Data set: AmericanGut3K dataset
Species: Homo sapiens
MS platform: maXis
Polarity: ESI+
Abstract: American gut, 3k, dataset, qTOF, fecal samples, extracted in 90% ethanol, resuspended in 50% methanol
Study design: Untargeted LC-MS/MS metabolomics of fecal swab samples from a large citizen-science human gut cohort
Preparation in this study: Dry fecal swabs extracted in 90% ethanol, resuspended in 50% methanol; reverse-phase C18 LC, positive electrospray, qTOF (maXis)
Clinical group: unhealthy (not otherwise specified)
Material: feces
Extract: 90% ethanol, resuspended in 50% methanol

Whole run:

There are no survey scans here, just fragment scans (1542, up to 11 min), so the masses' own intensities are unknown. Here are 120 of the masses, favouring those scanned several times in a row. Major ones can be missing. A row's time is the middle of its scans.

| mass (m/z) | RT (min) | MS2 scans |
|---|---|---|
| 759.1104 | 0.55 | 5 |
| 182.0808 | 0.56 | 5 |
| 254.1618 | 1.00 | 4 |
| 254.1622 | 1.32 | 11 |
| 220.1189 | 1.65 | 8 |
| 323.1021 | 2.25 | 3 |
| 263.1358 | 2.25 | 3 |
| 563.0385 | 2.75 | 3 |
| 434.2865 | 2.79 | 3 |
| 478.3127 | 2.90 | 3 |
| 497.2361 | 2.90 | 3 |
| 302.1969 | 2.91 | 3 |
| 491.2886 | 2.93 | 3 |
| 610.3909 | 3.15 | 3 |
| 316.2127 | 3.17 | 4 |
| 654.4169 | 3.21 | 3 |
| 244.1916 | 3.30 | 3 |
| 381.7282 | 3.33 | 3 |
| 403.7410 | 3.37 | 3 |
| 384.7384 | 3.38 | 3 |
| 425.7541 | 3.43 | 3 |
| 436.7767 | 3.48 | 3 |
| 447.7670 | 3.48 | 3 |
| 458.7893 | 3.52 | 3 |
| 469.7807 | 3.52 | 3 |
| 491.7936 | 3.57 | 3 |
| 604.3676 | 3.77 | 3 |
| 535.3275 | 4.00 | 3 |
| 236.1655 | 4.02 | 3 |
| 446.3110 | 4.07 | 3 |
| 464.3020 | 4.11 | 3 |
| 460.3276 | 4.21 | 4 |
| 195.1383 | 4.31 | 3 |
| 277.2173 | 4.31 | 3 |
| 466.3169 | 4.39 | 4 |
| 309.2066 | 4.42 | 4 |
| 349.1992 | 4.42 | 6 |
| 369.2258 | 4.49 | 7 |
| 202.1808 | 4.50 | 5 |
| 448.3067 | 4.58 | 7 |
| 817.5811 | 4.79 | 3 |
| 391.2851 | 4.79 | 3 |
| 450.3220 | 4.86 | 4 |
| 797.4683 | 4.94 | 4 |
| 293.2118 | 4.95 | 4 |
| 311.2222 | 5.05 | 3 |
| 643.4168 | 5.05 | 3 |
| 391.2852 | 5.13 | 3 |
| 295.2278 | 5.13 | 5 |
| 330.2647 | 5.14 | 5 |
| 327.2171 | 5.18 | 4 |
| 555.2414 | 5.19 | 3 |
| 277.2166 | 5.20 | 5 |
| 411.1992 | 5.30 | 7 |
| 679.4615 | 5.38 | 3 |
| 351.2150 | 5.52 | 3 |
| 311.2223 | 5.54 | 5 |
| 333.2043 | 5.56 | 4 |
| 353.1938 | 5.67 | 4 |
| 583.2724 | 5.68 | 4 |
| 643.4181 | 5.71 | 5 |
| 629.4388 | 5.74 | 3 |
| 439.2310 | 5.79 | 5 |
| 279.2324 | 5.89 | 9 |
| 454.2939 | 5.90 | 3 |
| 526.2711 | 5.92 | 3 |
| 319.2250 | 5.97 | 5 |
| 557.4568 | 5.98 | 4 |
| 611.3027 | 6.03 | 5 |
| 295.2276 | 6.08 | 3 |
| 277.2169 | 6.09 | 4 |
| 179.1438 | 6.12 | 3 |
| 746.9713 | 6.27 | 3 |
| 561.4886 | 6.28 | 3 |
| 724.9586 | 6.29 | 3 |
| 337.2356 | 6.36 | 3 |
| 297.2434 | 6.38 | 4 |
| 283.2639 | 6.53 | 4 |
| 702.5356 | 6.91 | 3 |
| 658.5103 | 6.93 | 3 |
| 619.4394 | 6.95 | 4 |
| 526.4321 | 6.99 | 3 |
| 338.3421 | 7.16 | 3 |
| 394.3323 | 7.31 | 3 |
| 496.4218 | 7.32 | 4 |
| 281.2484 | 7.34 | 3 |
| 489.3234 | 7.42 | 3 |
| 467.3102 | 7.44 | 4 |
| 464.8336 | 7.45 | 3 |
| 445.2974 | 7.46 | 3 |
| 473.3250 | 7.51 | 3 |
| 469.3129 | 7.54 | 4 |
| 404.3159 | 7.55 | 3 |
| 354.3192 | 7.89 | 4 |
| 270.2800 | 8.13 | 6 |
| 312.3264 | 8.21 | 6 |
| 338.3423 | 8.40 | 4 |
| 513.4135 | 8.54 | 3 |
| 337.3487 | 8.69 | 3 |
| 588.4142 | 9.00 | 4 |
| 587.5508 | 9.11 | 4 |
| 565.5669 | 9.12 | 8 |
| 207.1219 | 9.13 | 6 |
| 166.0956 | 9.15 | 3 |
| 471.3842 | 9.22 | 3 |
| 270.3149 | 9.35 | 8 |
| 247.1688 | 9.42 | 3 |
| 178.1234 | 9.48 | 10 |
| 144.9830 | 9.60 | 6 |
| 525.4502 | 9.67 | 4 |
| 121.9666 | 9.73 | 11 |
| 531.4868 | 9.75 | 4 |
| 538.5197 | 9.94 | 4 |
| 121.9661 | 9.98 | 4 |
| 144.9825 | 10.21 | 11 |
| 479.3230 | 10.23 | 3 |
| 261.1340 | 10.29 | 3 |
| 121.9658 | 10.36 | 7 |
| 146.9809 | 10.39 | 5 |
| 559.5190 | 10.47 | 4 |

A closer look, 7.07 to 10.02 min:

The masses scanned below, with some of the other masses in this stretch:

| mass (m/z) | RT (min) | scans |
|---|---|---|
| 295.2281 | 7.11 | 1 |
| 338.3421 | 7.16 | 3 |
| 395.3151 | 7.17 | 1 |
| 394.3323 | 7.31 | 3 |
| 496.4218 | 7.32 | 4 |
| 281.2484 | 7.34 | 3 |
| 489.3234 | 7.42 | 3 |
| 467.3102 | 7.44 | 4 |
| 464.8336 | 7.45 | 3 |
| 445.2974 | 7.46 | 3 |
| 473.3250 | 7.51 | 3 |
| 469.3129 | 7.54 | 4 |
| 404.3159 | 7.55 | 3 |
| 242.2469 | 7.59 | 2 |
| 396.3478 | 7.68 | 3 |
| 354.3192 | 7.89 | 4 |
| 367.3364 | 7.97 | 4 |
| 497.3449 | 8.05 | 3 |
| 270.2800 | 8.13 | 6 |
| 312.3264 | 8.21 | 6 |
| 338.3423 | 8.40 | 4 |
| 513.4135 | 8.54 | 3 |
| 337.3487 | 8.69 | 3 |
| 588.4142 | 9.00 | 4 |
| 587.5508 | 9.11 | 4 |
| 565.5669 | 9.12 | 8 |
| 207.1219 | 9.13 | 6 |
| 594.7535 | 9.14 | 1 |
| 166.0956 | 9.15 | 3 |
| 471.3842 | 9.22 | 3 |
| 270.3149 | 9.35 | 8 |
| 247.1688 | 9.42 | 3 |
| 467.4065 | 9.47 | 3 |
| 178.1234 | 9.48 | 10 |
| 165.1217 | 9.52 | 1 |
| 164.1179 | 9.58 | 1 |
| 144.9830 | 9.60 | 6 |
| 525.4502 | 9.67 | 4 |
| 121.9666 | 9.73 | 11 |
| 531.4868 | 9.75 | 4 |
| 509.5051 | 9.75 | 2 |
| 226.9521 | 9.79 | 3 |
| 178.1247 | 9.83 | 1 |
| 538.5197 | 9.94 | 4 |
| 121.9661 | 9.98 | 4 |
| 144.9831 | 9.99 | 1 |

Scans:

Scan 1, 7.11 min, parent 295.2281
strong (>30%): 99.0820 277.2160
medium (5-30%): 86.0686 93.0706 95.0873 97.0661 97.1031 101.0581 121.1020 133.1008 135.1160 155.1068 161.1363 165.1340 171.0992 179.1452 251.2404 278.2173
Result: By mass alone: 133.1008 C10H13+, 121.1020 C9H13+, 93.0706 C7H9+.

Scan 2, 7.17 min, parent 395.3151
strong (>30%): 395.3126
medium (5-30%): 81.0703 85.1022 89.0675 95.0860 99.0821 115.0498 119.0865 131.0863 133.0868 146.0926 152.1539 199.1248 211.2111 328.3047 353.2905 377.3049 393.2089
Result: Candidate ion formulas, none certain: C24H43O4+ 0.94. If right, neutral C24H42O4, [M+H]+. Assuming C24H43O4+: fragment formulas: 377.3049 C24H41O3+, 131.0863 C10H11+, 119.0865 C9H11+, 95.0860 C7H11+, 85.1022 C6H13+, 81.0703 C6H9+. Mass differences fit H2O to 377.3049.

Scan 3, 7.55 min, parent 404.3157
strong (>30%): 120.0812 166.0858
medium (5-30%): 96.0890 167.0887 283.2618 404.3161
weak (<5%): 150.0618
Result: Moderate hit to Phe-C16:0, CCCCCCCCCCCCCCCC(=O)NC(Cc1ccccc1)C(=O)O; C25H41NO3 as [M+H]+. The formula is firmer than the structure. Chain isomers are possible.
Peak formulas, by exact mass:
- 120.0812 C8H10N+
- 166.0858 C9H12NO2+
- 283.2618 C18H35O2+
- 404.3161 C25H42NO3+ precursor

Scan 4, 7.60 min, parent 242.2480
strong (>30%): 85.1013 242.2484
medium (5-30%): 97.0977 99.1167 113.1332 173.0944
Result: Composition C15H32NO+; not identified further. Confidence 0.99.
Peak formulas, by exact mass:
- 85.1013 C6H13+
- 99.1167 C7H15+
- 113.1332 C8H17+
- 242.2484 C15H32NO+ precursor

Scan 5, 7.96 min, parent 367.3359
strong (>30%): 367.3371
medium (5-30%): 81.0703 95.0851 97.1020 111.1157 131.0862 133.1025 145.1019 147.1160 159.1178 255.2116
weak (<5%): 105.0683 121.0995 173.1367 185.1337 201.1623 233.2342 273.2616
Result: Composition C27H43+; not identified further. Confidence 0.99. Likely class: Steroids and steroid derivatives.
Peak formulas, by exact mass:
- 81.0703 C6H9+
- 95.0851 C7H11+
- 97.1020 C7H13+
- 131.0862 C10H11+
- 145.1019 C11H13+
- 147.1160 C11H15+
- 159.1178 C12H15+
- 185.1337 C14H17+
- 255.2116 C19H27+
- 367.3371 C27H43+ precursor
Structure candidates, most likely first:
- CC(C)CCCC(C)C1CCC2C3=CC=C4C=CCCC4(C)C3CCC21C as [M+H]+ (0.19)
- 22R-hydroxycholesterol (LMST01010086), CC(C)CCC(O)C(C)C1CCC2C3CC=C4CC(O)CCC4(C)C3CCC12C as [M+H-2H2O]+ (0.04)
- something else (0.77)

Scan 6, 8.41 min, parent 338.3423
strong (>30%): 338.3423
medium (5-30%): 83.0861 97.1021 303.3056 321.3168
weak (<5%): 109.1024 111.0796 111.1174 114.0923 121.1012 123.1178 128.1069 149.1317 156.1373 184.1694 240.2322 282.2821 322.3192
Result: FA 22:1 amide, C22H43NO, [M+H]+ (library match). Class: fatty acid amide.
Peak formulas, by exact mass:
- 83.0861 C6H11+
- 97.1021 C7H13+
- 109.1024 C8H13+
- 111.0796 C7H11O+
- 111.1174 C8H15+
- 114.0923 C6H12NO+
- 121.1012 C9H13+
- 123.1178 C9H15+
- 128.1069 C7H14NO+
- 149.1317 C11H17+
- 184.1694 C11H22NO+
- 240.2322 C15H30NO+ (loss of C7H14)
- 303.3056 C22H39+ (loss of H2O + NH3)
- 321.3168 C22H41O+ (loss of NH3)
- 338.3423 C22H44NO+ precursor

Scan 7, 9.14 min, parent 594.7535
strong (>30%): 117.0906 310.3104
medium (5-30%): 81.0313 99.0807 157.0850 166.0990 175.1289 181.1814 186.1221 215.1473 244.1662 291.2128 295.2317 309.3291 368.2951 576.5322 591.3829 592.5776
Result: No annotation.

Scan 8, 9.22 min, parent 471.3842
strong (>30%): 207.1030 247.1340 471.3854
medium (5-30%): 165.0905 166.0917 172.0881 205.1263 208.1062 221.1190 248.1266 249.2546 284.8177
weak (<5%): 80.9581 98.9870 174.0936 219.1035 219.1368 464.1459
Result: Ion C31H51O3+, likely [M+H]+ of C31H50O3; structure open. Confidence 0.85. Likely class: Prenol lipids.
Peak formulas, by exact mass:
- 165.0905 C10H13O2+
- 207.1030 C12H15O3+
- 221.1190 C13H17O3+
- 247.1340 C15H19O3+
- 471.3854 C31H51O3+ precursor

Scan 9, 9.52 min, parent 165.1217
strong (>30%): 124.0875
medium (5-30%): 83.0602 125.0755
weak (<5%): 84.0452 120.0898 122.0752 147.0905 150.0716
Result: Ion C9H14N3+, likely [M+H]+ of C9H13N3; structure open. The selected precursor is its M+1 isotope peak. Confidence 0.77.

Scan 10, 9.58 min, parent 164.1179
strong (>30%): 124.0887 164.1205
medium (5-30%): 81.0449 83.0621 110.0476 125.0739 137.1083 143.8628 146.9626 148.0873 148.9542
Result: By mass alone: 137.1083 C8H13N2+, 81.0449 C4H5N2+.

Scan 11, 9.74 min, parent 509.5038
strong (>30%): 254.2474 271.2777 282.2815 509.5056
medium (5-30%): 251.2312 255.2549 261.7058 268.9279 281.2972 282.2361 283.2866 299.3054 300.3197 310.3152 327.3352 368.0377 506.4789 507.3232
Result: Best ion formula, uncertain: C32H65N2O2+. This scan alone may not settle the call.

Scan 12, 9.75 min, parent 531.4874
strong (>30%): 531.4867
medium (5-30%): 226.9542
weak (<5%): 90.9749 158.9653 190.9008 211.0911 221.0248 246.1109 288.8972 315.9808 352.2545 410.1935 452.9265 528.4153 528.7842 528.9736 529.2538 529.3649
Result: Best ion formula, uncertain: C32H64N2NaO2+. Another ion of the same compound would help confirm this.

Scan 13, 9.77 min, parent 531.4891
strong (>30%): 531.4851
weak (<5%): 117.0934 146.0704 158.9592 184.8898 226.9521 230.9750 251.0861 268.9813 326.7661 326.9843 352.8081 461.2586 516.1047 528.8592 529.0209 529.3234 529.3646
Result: Best ion formula, uncertain: C32H64N2NaO2+. Another ion of the same compound would help confirm this.

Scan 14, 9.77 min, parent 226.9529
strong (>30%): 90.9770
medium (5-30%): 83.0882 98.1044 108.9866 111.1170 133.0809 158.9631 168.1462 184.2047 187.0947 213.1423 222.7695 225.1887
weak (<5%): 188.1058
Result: Reads as salt cluster ion. This scan alone may not settle the call. Confidence 0.94.

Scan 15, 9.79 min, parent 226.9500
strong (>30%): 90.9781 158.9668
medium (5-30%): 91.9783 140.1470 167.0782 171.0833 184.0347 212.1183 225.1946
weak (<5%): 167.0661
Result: Reads as salt cluster ion. Confidence 0.80.

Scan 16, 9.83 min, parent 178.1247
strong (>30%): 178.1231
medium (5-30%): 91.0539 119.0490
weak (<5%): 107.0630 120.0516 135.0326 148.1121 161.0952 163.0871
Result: Best ion formula, uncertain: C11H16NO+. Confidence 0.71.
Peak formulas, by exact mass:
- 91.0539 C7H7+ (loss of C4H9NO)
- 119.0490 C8H7O+ (loss of C3H9N)
- 148.1121 C10H14N+ (loss of CH2O)
- 178.1231 C11H16NO+ precursor

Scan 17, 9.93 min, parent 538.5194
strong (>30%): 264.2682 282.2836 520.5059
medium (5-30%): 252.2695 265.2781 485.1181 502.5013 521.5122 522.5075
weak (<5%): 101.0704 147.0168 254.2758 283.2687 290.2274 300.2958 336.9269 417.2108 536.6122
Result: Ion C34H68NO3+, likely [M+H]+ of C34H67NO3; structure open. This scan alone may not settle the call. Confidence 0.74.
Peak formulas, by exact mass:
- 252.2695 C17H34N+
- 264.2682 C18H34N+
- 502.5013 C34H64NO+ (loss of 2 H2O)

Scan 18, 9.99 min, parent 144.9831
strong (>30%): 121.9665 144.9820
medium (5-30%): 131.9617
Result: Reads as inorganic or metal-containing ion. Confidence 0.80.

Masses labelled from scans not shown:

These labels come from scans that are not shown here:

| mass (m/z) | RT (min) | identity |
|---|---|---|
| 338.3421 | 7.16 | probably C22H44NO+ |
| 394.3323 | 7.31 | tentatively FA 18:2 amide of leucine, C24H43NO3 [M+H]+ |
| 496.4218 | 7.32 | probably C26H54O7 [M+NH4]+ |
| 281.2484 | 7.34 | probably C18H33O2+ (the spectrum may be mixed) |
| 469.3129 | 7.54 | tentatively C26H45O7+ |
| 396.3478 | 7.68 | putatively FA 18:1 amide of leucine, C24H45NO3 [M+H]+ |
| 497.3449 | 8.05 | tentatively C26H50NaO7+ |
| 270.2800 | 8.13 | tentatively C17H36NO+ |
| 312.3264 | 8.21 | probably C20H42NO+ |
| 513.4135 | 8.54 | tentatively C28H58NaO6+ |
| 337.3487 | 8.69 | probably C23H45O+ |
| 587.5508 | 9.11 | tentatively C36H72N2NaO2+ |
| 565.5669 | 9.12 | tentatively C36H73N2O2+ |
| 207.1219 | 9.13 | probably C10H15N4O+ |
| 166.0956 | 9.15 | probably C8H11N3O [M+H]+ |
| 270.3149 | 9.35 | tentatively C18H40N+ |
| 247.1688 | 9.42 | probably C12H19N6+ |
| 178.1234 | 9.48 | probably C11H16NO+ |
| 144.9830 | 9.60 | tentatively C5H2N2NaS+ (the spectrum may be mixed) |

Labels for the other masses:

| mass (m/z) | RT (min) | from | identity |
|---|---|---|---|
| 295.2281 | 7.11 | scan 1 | not assigned |
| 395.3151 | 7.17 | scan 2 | not assigned |
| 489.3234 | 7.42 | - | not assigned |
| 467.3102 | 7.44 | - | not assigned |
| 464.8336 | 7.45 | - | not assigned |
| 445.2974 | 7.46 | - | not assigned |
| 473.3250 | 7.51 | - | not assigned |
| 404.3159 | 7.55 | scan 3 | tentatively Phe-C16:0 or an isomer, C25H41NO3 [M+H]+ |
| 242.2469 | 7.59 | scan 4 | C15H32NO+ |
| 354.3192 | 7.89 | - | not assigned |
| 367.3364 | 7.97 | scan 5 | C27H43+ |
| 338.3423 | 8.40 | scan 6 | putatively FA 22:1 amide, C22H43NO [M+H]+, usually a lab contaminant |
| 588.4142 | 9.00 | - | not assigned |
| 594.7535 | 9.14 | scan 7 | not assigned |
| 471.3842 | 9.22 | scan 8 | probably C31H50O3 [M+H]+ |
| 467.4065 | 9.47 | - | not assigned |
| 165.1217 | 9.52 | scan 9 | perhaps an isotope peak of C9H14N3+ |
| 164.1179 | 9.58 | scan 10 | not assigned |
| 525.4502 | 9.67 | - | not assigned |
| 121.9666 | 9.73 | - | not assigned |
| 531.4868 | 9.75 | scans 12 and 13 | tentatively C32H64N2NaO2+ |
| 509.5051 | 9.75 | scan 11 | tentatively C32H65N2O2+ |
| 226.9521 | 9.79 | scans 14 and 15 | probably a salt cluster ion |
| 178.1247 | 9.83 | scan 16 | tentatively C11H16NO+ |
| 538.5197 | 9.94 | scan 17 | probably C34H67NO3 [M+H]+ |
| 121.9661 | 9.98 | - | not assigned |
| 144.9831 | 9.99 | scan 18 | probably an inorganic or metal-containing ion |